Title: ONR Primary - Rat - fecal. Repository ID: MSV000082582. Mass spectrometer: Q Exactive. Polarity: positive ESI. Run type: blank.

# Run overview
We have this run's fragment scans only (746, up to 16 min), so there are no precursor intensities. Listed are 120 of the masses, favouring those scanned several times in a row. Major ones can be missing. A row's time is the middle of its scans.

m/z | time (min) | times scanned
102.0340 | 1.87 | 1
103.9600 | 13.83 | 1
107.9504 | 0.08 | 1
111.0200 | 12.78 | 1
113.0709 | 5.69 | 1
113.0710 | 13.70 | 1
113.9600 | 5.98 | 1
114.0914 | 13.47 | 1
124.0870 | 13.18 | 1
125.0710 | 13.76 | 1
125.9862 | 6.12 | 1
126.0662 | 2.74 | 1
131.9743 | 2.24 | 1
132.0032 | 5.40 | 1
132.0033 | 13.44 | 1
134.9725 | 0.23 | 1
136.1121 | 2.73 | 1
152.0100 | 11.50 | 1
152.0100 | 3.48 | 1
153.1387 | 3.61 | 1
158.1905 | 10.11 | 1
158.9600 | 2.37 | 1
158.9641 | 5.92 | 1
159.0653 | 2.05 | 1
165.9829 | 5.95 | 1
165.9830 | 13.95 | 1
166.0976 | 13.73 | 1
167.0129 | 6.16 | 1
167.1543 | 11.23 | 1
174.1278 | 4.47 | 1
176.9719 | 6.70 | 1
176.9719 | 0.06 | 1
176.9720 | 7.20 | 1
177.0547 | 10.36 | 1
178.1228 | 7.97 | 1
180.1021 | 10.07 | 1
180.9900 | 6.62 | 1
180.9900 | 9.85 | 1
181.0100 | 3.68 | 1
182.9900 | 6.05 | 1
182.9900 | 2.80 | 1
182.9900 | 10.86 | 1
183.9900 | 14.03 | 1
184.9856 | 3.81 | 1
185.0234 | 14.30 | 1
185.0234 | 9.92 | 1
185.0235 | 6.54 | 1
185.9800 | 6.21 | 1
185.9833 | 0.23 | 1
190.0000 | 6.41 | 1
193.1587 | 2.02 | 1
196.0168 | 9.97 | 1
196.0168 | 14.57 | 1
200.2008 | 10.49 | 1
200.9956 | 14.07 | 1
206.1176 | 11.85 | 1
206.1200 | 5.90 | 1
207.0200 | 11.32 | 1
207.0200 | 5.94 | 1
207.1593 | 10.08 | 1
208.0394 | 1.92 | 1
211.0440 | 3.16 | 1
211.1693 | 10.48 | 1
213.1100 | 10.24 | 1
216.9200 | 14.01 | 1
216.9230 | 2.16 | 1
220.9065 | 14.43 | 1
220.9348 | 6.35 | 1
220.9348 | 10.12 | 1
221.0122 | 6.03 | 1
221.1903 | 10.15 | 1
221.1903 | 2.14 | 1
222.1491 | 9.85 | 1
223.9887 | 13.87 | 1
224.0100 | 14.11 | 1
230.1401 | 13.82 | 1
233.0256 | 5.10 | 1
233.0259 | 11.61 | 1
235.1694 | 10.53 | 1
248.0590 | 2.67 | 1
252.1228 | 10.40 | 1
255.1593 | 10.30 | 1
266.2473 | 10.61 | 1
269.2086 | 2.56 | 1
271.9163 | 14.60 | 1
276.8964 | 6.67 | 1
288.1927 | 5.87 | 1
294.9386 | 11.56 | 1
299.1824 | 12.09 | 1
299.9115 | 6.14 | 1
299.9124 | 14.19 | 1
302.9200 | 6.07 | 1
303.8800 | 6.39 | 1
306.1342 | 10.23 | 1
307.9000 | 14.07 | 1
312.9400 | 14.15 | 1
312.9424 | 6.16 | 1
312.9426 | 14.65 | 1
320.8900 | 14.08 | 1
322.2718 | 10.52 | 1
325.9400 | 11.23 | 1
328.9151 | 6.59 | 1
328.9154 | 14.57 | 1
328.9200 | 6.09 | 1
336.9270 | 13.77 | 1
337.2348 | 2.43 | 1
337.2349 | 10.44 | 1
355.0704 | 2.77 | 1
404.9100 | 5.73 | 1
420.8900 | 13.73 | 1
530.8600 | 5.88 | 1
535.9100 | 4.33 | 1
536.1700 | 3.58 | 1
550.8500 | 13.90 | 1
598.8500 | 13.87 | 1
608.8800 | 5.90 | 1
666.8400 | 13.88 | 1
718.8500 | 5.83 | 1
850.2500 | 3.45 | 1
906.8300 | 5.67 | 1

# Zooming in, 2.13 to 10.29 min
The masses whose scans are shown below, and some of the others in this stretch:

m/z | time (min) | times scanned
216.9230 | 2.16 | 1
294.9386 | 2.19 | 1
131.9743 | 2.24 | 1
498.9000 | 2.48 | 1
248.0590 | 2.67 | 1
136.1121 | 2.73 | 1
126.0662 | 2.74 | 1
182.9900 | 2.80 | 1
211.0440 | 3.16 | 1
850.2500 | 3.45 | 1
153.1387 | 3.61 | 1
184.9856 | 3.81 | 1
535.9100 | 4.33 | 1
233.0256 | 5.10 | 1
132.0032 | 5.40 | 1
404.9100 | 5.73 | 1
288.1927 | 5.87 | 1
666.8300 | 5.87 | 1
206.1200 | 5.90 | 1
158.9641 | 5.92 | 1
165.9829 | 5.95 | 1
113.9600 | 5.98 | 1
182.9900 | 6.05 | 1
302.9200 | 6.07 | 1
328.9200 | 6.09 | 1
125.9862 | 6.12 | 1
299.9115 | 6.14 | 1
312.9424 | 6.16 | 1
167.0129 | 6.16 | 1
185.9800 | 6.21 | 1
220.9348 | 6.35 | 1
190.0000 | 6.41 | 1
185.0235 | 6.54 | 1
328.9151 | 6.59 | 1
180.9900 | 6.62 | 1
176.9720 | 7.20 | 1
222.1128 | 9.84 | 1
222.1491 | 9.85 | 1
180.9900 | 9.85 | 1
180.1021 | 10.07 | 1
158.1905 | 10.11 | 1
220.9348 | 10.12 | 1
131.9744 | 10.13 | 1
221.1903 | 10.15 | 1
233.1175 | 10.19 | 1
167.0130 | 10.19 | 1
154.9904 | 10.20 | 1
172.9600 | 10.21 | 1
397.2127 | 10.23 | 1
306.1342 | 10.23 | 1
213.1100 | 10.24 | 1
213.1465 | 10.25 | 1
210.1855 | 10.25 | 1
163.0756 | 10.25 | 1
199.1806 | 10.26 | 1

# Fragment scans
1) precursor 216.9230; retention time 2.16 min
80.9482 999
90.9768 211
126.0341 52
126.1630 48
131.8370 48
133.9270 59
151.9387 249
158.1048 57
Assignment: Reads as salt cluster ion (C2H2O4ClNa4+).

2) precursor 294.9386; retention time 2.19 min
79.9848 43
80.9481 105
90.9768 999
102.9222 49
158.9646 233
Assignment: Reads as salt cluster ion.

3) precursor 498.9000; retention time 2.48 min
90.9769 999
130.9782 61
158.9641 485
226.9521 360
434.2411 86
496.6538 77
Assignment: Reads as salt cluster ion.

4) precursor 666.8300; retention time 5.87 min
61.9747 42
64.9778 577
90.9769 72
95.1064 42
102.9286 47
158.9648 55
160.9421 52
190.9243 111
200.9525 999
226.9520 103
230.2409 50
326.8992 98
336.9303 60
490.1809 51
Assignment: Reads as inorganic or metal-containing ion.

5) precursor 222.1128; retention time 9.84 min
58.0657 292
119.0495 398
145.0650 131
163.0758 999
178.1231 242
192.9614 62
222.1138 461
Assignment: Composition C12H16NO3+; not identified further.
Peak formulas, by exact mass: 222.1138 C12H16NO3+ precursor | 178.1231 C11H16NO+ (CO2 lost) | 163.0758 C10H11O2+ (C2H5NO lost) | 145.0650 C10H9O+ (C2H7NO2 lost) | 119.0495 C8H7O+ | 58.0657 C3H8N+
Structure candidates for C12H16NO3 [M]+, most likely first: C[N+](C)(C)CC(=O)c1ccc(C(=O)O)cc1 (in silico) (0.14) | not listed (0.86)

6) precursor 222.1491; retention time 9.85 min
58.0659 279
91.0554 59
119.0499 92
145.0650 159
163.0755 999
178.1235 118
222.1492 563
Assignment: Composition C13H20NO2+; not identified further.
Peak formulas, by exact mass: 222.1492 C13H20NO2+ precursor | 178.1235 C11H16NO+ (C2H4O lost) | 163.0755 C10H11O2+ (C3H9N lost) | 145.0650 C10H9O+ | 119.0499 C8H7O+ | 58.0659 C3H8N+

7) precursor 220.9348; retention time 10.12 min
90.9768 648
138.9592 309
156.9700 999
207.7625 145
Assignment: Reads as inorganic or metal-containing ion.

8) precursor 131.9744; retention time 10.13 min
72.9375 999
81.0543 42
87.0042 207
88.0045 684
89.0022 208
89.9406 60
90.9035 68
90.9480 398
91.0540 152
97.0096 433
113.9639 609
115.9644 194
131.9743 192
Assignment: Reads as iron adduct ion (FeC2H6NO2+).

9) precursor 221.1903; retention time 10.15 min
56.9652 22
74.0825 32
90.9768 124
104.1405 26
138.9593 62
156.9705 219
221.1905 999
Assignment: Reads as inorganic or metal-containing ion.

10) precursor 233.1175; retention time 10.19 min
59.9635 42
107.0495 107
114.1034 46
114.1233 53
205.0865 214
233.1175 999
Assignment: Ion C14H17O3+, likely [M+H]+ of C14H16O3; structure open.
Peak formulas, by exact mass: 233.1175 C14H17O3+ precursor | 205.0865 C12H13O3+ (C2H4 lost) | 107.0495 C7H7O+
Structure candidates for C14H16O3 [M+H]+, most likely first: C=CCc1cc(C(C)=O)c(O)c2c1OC(C)C2 (0.18) | 6-ethoxy-7-methyl-2-propan-2-ylidene-1-benzofuran-3-one, CCOc1ccc2c(c1C)OC(=C(C)C)C2=O (0.04) | C=CCc1c(O)c(C(C)=O)cc2c1OCCC2 (0.04) | 6-ethoxy-4-propylchromen-2-one, CCCc1cc(=O)oc2ccc(OCC)cc12 (0.03) | not listed (0.71)

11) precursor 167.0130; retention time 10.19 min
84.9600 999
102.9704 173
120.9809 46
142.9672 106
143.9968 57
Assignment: Reads as inorganic or metal-containing ion.

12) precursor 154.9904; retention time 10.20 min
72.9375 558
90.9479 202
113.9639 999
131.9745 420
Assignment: Reads as inorganic or metal-containing ion.

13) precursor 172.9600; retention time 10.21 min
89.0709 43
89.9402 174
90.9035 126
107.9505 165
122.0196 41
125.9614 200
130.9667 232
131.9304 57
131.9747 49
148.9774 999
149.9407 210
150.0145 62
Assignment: Reads as inorganic or metal-containing ion.

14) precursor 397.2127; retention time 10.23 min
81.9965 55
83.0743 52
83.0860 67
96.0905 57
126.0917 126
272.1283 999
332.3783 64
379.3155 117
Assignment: Ion C23H29N2O4+, likely [M+H]+ of C23H28N2O4; structure open. A better scan would help confirm this.
Peak formulas, by exact mass: 272.1283 C16H18NO3+ | 126.0917 C7H12NO+ | 83.0860 C6H11+

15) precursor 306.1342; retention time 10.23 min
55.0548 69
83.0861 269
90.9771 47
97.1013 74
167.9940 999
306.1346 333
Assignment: Tentative composition C17H24NS2+.
Peak formulas, by exact mass: 306.1346 C17H24NS2+ precursor | 167.9940 C7H6NS2+ | 97.1013 C7H13+ | 83.0861 C6H11+ | 55.0548 C4H7+

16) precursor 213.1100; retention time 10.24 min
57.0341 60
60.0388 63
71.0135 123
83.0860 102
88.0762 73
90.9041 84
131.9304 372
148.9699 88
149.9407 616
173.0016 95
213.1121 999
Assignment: Reads as inorganic or metal-containing ion.

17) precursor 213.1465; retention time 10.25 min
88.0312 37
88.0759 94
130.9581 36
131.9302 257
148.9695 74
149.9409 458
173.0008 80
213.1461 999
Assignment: Reads as inorganic or metal-containing ion.

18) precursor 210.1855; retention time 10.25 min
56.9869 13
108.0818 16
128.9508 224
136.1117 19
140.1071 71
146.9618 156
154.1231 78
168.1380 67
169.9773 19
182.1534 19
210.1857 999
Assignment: Tentative composition C13H24NO+. A better scan would help confirm this.

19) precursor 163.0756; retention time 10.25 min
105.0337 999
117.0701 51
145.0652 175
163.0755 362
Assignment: Composition C10H11O2+; not identified further.
Peak formulas, by exact mass: 163.0755 C10H11O2+ precursor | 145.0652 C10H9O+ (H2O lost) | 117.0701 C9H9+ (CH2O2 lost) | 105.0337 C7H5O+ (C3H6O lost)

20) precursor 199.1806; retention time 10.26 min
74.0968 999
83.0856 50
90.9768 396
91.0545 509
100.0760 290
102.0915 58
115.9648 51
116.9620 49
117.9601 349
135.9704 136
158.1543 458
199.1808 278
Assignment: Tentative composition C11H23N2O+.
Peak formulas, by exact mass: 199.1808 C11H23N2O+ precursor | 158.1543 C9H20NO+ (C2H3N lost) | 102.0915 C5H12NO+ (C6H11N lost) | 100.0760 C5H10NO+ (C6H13N lost) | 91.0545 C7H7+ | 83.0856 C6H11+ | 74.0968 C4H12N+

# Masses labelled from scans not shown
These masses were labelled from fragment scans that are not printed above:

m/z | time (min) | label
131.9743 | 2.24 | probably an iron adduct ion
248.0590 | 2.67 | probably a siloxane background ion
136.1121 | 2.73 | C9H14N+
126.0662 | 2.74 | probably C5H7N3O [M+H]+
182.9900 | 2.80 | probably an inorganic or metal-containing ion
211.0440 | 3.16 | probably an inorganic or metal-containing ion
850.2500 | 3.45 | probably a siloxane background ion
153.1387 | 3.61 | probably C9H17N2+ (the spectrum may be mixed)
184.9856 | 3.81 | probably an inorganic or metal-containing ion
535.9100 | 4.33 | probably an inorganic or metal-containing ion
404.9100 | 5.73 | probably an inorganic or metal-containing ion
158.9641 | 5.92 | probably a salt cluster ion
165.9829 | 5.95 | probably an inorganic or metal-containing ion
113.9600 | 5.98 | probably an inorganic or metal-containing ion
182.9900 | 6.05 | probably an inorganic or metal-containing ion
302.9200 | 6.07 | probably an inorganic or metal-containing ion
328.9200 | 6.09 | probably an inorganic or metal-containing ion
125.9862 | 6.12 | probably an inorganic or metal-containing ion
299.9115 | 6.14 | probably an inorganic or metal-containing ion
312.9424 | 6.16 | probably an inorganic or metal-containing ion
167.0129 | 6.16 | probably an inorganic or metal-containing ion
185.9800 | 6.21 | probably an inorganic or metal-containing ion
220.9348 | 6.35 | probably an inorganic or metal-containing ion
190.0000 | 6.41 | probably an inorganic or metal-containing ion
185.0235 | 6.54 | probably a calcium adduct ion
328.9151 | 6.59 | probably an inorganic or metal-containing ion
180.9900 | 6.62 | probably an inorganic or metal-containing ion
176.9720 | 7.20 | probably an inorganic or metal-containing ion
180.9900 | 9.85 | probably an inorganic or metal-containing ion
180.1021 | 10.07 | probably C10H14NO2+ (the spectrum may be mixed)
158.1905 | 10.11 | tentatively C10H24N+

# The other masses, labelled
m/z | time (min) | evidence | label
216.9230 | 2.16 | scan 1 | probably a salt cluster ion
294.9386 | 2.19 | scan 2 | probably a salt cluster ion
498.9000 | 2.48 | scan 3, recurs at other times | probably a salt cluster ion (perhaps background, or a peak's tail)
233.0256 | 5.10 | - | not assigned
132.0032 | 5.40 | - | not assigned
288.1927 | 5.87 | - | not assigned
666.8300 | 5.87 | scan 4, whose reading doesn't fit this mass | not assigned
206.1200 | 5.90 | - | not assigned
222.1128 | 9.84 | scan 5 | C12H16NO3+
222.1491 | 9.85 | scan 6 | C13H20NO2+
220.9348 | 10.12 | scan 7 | probably an inorganic or metal-containing ion
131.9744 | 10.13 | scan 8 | probably an iron adduct ion
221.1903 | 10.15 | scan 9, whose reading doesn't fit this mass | not assigned
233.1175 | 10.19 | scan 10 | probably C14H16O3 [M+H]+
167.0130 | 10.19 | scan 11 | probably an inorganic or metal-containing ion
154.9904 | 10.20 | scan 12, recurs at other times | probably an inorganic or metal-containing ion (perhaps background, or a peak's tail)
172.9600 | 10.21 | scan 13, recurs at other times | probably an inorganic or metal-containing ion (perhaps background, or a peak's tail)
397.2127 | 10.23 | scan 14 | probably C23H28N2O4 [M+H]+
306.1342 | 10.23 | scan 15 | tentatively C17H24NS2+
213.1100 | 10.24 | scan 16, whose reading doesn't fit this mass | not assigned
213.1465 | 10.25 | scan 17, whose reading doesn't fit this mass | not assigned
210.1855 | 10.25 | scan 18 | tentatively C13H24NO+
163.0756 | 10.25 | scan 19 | C10H11O2+
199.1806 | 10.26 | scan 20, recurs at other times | tentatively C11H23N2O+ (perhaps background, or a peak's tail)